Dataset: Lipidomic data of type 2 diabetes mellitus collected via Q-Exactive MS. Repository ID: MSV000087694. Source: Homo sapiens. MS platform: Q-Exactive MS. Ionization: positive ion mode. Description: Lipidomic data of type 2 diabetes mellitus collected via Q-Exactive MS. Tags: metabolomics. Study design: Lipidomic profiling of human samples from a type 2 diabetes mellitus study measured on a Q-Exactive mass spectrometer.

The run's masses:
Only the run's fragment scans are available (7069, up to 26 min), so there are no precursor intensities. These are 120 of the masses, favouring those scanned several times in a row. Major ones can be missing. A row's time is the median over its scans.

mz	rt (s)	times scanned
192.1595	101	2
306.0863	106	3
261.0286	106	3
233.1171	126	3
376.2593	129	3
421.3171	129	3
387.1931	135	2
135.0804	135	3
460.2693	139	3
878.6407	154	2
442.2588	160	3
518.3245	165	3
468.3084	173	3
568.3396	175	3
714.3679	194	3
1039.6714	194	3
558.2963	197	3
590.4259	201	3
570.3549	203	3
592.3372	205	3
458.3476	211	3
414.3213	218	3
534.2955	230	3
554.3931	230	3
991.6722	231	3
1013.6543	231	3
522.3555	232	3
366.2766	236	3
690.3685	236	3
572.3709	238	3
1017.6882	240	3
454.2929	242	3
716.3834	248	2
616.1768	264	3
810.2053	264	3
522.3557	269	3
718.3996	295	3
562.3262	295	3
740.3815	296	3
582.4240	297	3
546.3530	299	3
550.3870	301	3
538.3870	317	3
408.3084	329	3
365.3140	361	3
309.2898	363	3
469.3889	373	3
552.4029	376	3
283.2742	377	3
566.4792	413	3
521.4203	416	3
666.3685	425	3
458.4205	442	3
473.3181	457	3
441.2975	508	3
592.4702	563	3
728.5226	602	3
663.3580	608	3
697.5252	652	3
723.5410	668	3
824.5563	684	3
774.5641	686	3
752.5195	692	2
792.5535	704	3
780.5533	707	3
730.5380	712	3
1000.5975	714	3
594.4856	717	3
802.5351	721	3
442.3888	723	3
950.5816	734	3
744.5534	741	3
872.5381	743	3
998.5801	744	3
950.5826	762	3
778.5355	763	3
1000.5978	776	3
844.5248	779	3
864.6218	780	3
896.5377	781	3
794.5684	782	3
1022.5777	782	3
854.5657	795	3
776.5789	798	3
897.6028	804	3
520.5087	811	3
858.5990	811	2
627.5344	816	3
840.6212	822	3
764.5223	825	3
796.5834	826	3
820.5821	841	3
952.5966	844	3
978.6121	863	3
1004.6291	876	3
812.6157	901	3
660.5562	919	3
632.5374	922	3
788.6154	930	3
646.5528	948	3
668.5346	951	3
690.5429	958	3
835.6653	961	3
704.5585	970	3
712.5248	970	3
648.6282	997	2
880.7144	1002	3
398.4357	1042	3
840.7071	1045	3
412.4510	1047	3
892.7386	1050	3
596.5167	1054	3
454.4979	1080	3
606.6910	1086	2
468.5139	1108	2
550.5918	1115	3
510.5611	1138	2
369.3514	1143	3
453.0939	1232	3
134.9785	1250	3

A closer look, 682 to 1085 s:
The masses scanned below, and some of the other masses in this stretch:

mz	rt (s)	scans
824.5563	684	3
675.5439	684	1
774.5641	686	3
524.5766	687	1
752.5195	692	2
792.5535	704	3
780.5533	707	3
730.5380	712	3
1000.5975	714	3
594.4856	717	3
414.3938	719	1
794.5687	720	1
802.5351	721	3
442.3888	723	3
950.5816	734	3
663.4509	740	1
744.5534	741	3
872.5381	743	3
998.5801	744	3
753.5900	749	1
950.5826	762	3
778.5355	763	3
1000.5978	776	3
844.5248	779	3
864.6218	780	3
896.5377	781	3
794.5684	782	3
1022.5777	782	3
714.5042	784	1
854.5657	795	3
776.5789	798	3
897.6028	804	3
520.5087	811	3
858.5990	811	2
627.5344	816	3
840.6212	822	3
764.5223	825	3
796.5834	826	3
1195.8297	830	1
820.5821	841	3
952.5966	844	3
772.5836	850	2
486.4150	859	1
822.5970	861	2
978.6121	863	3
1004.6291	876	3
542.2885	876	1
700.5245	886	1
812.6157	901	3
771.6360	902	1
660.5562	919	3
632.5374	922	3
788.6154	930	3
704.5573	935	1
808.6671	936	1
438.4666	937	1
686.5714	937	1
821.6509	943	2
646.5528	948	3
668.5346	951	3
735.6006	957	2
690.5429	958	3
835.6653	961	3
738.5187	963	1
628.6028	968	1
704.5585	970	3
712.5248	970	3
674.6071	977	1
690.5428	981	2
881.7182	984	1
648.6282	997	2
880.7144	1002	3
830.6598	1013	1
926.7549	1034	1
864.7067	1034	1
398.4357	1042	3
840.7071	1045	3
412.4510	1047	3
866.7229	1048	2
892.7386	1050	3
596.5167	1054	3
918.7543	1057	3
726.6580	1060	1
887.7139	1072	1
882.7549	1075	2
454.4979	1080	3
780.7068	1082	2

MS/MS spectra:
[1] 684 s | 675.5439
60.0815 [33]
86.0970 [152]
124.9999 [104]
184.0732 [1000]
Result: sphingomyelin; SM 32:1;O2; C37H75N2O6P; [M+H]+.
Peak formulas, by exact mass:
  86.0970 = C5H12N+
  124.9999 = C2H6O4P+
  184.0732 = C5H15NO4P+

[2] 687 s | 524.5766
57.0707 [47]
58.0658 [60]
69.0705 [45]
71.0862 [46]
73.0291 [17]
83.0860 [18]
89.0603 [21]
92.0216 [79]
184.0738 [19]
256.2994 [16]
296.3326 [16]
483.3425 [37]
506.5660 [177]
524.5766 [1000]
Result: Ion C35H74NO+, likely [M+H]+ of C35H73NO; structure open. (p = 0.91).
Peak formulas, by exact mass:
  57.0707 = C4H9+
  58.0658 = C3H8N+
  69.0705 = C5H9+
  71.0862 = C5H11+
  83.0860 = C6H11+
  296.3326 = C20H42N+
  506.5660 = C35H72N+
  524.5766 = C35H74NO+ precursor
Possible structures for C35H73NO [M+H]+ (probability):
  8% 18-(heptadecylamino)octadecan-7-ol, CCCCCCCCCCCCCCCCCNCCCCCCCCCCCC(O)CCCCCC
  7% CCCCCCCCCCCCCCCCCNCC(O)CCCCCCCCCCCCCCCC (in silico)
  85% something else

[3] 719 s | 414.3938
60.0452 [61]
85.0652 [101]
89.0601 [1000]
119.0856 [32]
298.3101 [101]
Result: Tentative composition C25H52NO3+. (p = 0.82).
Peak formulas, by exact mass:
  60.0452 = C2H6NO+
  85.0652 = C5H9O+

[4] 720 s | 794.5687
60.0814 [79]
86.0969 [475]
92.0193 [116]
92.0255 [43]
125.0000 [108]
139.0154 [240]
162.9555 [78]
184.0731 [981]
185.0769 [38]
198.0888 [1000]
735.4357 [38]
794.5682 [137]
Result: Ion formula C45H81NO8P+; adduct and structure open. (p = 0.98). Class: Glycerophospholipids.
Peak formulas, by exact mass:
  60.0814 = C3H10N+
  86.0969 = C5H12N+
  125.0000 = C2H6O4P+
  139.0154 = C3H8O4P+
  184.0731 = C5H15NO4P+
  198.0888 = C6H17NO4P+
  794.5682 = C45H81NO8P+ precursor

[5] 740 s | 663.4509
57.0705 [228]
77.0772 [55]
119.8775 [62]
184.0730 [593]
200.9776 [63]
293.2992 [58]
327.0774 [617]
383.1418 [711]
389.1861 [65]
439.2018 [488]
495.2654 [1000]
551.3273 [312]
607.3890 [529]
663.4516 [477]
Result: Losses from the precursor: C4H8 to 607.3890. By mass alone: 57.0705 C4H9+.

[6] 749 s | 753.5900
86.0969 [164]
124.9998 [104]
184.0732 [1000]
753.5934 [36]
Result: Ion formula C41H83N2NaO6P+; adduct and structure open. (p = 0.91).
Peak formulas, by exact mass:
  86.0969 = C5H12N+
  753.5934 = C41H83N2NaO6P+ precursor

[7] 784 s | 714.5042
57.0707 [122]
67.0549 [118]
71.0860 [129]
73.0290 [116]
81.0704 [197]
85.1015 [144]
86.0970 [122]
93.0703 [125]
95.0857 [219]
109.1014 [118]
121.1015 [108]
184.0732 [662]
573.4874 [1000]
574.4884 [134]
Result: Ion formula C39H73NO8P+; adduct and structure open. (p = 0.99).
Peak formulas, by exact mass:
  57.0707 = C4H9+
  67.0549 = C5H7+
  71.0860 = C5H11+
  73.0290 = C3H5O2+
  81.0704 = C6H9+
  85.1015 = C6H13+
  86.0970 = C5H12N+
  93.0703 = C7H9+
  95.0857 = C7H11+
  109.1014 = C8H13+
  121.1015 = C9H13+
  184.0732 = C5H15NO4P+
  573.4874 = C37H65O4+

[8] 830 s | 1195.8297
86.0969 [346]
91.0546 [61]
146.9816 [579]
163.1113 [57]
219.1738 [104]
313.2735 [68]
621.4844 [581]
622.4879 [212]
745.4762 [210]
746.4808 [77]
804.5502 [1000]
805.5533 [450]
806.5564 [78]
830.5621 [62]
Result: By mass alone: 91.0546 C7H7+, 86.0969 C5H12N+.

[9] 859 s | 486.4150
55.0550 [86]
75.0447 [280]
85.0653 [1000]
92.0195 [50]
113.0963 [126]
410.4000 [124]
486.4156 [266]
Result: Tentative composition C28H56NO5+. (p = 0.60).
Peak formulas, by exact mass:
  55.0550 = C4H7+
  75.0447 = C3H7O2+
  85.0653 = C5H9O+
  113.0963 = C7H13O+
  410.4000 = C26H52NO2+
  486.4156 = C28H56NO5+ precursor

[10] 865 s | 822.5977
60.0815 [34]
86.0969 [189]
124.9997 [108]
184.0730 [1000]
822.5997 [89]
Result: Ion formula C45H86NNaO8P+; adduct and structure open. (p = 0.97). Class: Glycerophospholipids. This ion alone may not settle the call.
Peak formulas, by exact mass:
  86.0969 = C5H12N+
  822.5997 = C45H86NNaO8P+ precursor

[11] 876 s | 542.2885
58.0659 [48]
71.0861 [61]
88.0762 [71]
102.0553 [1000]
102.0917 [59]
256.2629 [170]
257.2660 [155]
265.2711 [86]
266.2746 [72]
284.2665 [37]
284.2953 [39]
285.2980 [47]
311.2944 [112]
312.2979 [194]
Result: Tentative composition C27H45NO8P+. This ion alone may not settle the call. (p = 0.64).
Peak formulas, by exact mass:
  58.0659 = C3H8N+
  71.0861 = C5H11+
  88.0762 = C4H10NO+
  102.0553 = C4H8NO2+
  102.0917 = C5H12NO+
  311.2944 = C20H39O2+

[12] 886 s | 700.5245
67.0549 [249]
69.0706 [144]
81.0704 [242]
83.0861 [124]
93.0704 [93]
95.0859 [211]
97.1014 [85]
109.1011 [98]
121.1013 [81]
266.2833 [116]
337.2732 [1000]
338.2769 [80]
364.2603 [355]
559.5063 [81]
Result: Ion formula C39H75NO7P+; adduct and structure open.

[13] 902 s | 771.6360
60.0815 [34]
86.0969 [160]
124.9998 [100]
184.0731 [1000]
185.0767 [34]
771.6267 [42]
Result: [M+H]+ of SM 39:2;O2, C44H87N2O6P (rule-based lipid annotation).
Peak formulas, by exact mass:
  86.0969 = C5H12N+
  124.9998 = C2H6O4P+
  184.0731 = C5H15NO4P+

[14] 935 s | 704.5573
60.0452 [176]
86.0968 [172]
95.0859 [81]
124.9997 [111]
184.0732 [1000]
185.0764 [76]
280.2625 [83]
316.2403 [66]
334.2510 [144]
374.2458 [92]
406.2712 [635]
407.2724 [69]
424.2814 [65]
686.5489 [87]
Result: Level 3: PC O-31:1 | C39H78NO7P | [M+H]+.
Peak formulas, by exact mass:
  60.0452 = C2H6NO+
  86.0968 = C5H12N+
  95.0859 = C7H11+
  124.9997 = C2H6O4P+
  184.0732 = C5H15NO4P+
  334.2510 = C17H37NO3P+
  374.2458 = C19H37NO4P+
  686.5489 = C39H77NO6P+

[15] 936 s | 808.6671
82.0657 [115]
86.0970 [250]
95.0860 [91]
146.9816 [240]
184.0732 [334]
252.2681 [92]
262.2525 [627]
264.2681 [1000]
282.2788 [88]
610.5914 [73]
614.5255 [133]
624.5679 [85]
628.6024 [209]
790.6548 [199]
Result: hexosylceramide; HexCer 42:3;O2; C48H89NO8; [M+H]+.
Peak formulas, by exact mass:
  82.0657 = C5H8N+
  95.0860 = C7H11+

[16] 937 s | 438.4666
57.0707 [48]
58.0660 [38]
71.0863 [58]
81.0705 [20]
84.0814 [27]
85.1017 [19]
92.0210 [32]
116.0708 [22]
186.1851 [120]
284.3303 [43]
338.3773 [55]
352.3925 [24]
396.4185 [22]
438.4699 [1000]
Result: Ion formula C29H60NO+; adduct and structure open. (p = 0.96).
Peak formulas, by exact mass:
  57.0707 = C4H9+
  58.0660 = C3H8N+
  71.0863 = C5H11+
  81.0705 = C6H9+
  84.0814 = C5H10N+
  85.1017 = C6H13+
  186.1851 = C11H24NO+
  438.4699 = C29H60NO+ precursor

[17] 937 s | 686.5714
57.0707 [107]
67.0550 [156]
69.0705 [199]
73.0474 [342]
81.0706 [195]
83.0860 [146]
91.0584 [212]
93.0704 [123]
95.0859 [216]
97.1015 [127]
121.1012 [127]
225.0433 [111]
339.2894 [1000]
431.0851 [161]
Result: Tentative composition C43H76NO5+.
Peak formulas, by exact mass:
  57.0707 = C4H9+
  67.0550 = C5H7+
  69.0705 = C5H9+
  81.0706 = C6H9+
  83.0860 = C6H11+
  93.0704 = C7H9+
  95.0859 = C7H11+
  97.1015 = C7H13+
  121.1012 = C9H13+
  339.2894 = C21H39O3+

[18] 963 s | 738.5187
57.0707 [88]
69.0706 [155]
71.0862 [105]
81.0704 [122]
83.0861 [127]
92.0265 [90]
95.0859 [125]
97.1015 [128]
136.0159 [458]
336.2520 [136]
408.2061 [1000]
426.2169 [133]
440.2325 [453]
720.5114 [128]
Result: Ion C40H65FN9O3+; neutral C40H64FN9O3, RDBE 13; structure open.
Peak formulas, by exact mass:
  57.0707 = C4H9+
  69.0706 = C5H9+
  71.0862 = C5H11+
  81.0704 = C6H9+
  83.0861 = C6H11+
  95.0859 = C7H11+
  97.1015 = C7H13+
  408.2061 = C20H23FN9+
  426.2169 = C20H25FN9O+
  440.2325 = C21H27FN9O+
  720.5114 = C40H63FN9O2+

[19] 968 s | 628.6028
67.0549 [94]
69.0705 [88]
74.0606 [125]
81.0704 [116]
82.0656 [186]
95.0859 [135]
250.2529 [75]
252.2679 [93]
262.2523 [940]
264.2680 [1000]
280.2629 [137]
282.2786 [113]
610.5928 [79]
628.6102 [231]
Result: Lipid: Cer 42:3;O2 (C42H79NO3, [M+H-H2O]+).
Peak formulas, by exact mass:
  67.0549 = C5H7+
  69.0705 = C5H9+
  74.0606 = C3H8NO+
  81.0704 = C6H9+
  82.0656 = C5H8N+
  95.0859 = C7H11+
  250.2529 = C17H32N+
  610.5928 = C42H76NO+
  628.6102 = C42H78NO2+ precursor

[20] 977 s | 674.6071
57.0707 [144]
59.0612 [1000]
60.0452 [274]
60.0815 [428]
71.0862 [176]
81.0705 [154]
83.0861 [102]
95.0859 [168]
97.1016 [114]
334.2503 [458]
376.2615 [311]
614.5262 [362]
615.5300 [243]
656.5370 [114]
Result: By mass alone: 97.1016 C7H13+, 95.0859 C7H11+, 83.0861 C6H11+, 81.0705 C6H9+, 71.0862 C5H11+, 60.0815 C3H10N+, 60.0452 C2H6NO+.

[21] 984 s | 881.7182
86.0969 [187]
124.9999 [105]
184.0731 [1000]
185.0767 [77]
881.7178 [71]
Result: Probably PC O-44:4, C52H98NO7P, as [M+H]+. What was isolated is the M+1 isotope of that ion. (p = 0.72)

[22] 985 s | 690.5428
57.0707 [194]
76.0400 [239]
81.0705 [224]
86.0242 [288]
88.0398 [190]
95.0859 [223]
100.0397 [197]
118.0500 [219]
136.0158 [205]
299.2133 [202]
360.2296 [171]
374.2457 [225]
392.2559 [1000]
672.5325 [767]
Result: Level 4: C38H76NO7P | [M+H]+.
Peak formulas, by exact mass:
  57.0707 = C4H9+
  76.0400 = C2H6NO2+
  81.0705 = C6H9+
  86.0242 = C3H4NO2+
  88.0398 = C3H6NO2+
  95.0859 = C7H11+
  100.0397 = C4H6NO2+
  118.0500 = C4H8NO3+
  136.0158 = C3H7NO3P+
  360.2296 = C18H35NO4P+
  374.2457 = C19H37NO4P+
  392.2559 = C19H39NO5P+
  672.5325 = C38H75NO6P+

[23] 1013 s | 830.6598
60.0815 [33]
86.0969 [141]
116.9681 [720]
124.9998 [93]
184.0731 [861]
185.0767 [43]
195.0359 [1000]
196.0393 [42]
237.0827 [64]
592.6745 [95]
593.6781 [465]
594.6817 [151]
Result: Lipid: PC 39:1 (C47H92NO8P, [M+H]+). Only the total of carbons and double bonds is known.
Peak formulas, by exact mass:
  86.0969 = C5H12N+
  124.9998 = C2H6O4P+
  184.0731 = C5H15NO4P+

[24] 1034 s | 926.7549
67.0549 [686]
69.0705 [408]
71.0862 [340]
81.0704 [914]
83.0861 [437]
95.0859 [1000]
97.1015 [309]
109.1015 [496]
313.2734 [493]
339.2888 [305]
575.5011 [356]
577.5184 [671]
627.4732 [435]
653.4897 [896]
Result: By mass alone: 109.1015 C8H13+, 97.1015 C7H13+, 95.0859 C7H11+, 83.0861 C6H11+, 81.0704 C6H9+, 71.0862 C5H11+, 69.0705 C5H9+, 67.0549 C5H7+.

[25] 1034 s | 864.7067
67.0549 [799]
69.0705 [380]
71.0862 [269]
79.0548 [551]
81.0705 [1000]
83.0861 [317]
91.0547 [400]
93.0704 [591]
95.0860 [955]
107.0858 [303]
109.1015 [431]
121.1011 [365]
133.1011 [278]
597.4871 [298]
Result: Ion formula C55H94NO6+; adduct and structure open. (p = 0.98).
Peak formulas, by exact mass:
  67.0549 = C5H7+
  69.0705 = C5H9+
  71.0862 = C5H11+
  79.0548 = C6H7+
  81.0705 = C6H9+
  83.0861 = C6H11+
  91.0547 = C7H7+
  93.0704 = C7H9+
  95.0860 = C7H11+
  107.0858 = C8H11+
  109.1015 = C8H13+
  121.1011 = C9H13+
  133.1011 = C10H13+

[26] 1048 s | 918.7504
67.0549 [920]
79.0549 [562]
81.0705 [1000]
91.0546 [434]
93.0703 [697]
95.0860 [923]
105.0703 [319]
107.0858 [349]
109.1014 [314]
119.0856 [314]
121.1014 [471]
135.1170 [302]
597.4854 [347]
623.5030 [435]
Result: Ion C59H100NO6+, likely [M+NH4]+ of C59H96O6; structure open. (p = 0.98).
Peak formulas, by exact mass:
  67.0549 = C5H7+
  79.0549 = C6H7+
  81.0705 = C6H9+
  91.0546 = C7H7+
  93.0703 = C7H9+
  95.0860 = C7H11+
  105.0703 = C8H9+
  107.0858 = C8H11+
  109.1014 = C8H13+
  119.0856 = C9H11+
  121.1014 = C9H13+
  135.1170 = C10H15+

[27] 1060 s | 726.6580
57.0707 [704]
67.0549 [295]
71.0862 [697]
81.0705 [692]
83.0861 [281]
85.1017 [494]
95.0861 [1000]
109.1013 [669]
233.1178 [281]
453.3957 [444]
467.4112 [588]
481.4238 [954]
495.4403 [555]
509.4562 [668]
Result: Ion formula C44H88NO6+; adduct and structure open. (p = 1.00). Class: Glycerolipids.
Peak formulas, by exact mass:
  57.0707 = C4H9+
  67.0549 = C5H7+
  71.0862 = C5H11+
  81.0705 = C6H9+
  83.0861 = C6H11+
  85.1017 = C6H13+
  95.0861 = C7H11+
  109.1013 = C8H13+
  233.1178 = C14H17O3+
  453.3957 = C28H53O4+
  467.4112 = C29H55O4+
  509.4562 = C32H61O4+

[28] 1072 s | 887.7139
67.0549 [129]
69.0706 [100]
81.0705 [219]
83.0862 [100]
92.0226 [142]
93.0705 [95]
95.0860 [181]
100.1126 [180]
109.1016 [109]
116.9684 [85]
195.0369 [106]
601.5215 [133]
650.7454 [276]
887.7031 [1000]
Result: By mass alone: 109.1016 C8H13+, 100.1126 C6H14N+, 95.0860 C7H11+, 93.0705 C7H9+, 83.0862 C6H11+, 81.0705 C6H9+, 69.0706 C5H9+, 67.0549 C5H7+.

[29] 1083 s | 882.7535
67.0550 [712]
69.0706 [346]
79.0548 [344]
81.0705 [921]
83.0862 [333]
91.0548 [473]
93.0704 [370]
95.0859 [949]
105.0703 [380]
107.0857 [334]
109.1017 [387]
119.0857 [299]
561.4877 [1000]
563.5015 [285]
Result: Tentative composition C56H100NO6+.
Peak formulas, by exact mass:
  67.0550 = C5H7+
  69.0706 = C5H9+
  79.0548 = C6H7+
  81.0705 = C6H9+
  83.0862 = C6H11+
  91.0548 = C7H7+
  93.0704 = C7H9+
  95.0859 = C7H11+
  105.0703 = C8H9+
  107.0857 = C8H11+
  109.1017 = C8H13+
  119.0857 = C9H11+
  561.4877 = C36H65O4+

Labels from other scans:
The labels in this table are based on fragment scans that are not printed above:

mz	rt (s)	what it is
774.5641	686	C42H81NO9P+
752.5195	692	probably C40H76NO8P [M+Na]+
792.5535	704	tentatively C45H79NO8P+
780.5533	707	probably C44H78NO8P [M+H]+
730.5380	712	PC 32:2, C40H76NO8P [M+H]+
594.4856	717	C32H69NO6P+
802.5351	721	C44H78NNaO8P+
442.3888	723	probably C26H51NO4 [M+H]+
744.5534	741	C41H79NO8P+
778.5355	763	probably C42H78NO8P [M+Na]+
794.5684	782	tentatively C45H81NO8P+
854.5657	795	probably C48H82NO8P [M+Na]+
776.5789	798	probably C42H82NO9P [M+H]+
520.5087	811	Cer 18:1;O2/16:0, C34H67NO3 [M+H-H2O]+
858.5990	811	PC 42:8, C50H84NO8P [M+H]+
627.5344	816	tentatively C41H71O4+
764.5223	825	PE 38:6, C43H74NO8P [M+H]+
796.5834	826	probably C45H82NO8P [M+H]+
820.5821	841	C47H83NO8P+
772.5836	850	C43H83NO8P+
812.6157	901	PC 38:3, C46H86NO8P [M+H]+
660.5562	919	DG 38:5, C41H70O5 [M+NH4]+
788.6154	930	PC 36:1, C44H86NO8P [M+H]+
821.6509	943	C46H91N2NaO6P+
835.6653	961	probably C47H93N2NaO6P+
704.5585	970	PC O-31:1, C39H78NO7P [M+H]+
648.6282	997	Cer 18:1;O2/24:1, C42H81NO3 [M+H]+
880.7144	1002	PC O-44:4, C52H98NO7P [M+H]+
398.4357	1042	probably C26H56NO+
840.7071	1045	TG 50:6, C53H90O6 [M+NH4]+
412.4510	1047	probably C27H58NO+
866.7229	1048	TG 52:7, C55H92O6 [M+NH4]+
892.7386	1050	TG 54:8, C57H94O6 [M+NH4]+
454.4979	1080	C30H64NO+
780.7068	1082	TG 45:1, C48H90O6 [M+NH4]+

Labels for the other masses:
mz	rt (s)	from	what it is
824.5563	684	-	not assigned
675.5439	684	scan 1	SM 32:1;O2, C37H75N2O6P [M+H]+
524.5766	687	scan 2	probably C35H73NO [M+H]+
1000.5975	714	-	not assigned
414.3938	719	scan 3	tentatively C25H52NO3+
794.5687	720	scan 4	C45H81NO8P+
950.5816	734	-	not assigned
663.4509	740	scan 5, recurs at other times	not assigned (perhaps background, or a peak's tail)
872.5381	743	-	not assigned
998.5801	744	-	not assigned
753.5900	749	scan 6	C41H83N2NaO6P+
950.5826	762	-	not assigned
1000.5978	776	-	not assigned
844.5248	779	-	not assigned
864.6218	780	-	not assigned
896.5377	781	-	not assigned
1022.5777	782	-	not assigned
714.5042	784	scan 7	C39H73NO8P+
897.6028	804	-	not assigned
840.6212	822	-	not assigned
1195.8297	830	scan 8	not assigned
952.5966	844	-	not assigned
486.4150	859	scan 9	tentatively C28H56NO5+
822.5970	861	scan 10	probably C45H86NNaO8P+
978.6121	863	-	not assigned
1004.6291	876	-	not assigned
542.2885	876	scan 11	tentatively C27H45NO8P+
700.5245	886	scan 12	probably C39H75NO7P+
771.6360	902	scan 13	SM 39:2;O2, C44H87N2O6P [M+H]+
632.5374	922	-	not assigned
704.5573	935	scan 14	PC O-31:1, C39H78NO7P [M+H]+
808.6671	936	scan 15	HexCer 42:3;O2, C48H89NO8 [M+H]+
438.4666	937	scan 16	C29H60NO+
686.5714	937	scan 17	tentatively C43H76NO5+
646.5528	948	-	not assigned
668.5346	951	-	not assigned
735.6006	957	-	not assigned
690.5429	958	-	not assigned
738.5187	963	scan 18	C40H65FN9O3+
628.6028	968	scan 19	Cer 42:3;O2, C42H79NO3 [M+H-H2O]+
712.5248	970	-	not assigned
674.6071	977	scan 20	not assigned
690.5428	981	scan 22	probably C38H76NO7P [M+H]+
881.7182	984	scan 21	perhaps an isotope peak of C52H99NO7P+
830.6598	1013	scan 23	PC 39:1, C47H92NO8P [M+H]+
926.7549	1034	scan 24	not assigned
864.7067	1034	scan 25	C55H94NO6+
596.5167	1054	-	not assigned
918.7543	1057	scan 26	probably C59H96O6 [M+NH4]+
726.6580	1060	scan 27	C44H88NO6+
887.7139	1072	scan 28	not assigned
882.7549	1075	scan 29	tentatively C56H100NO6+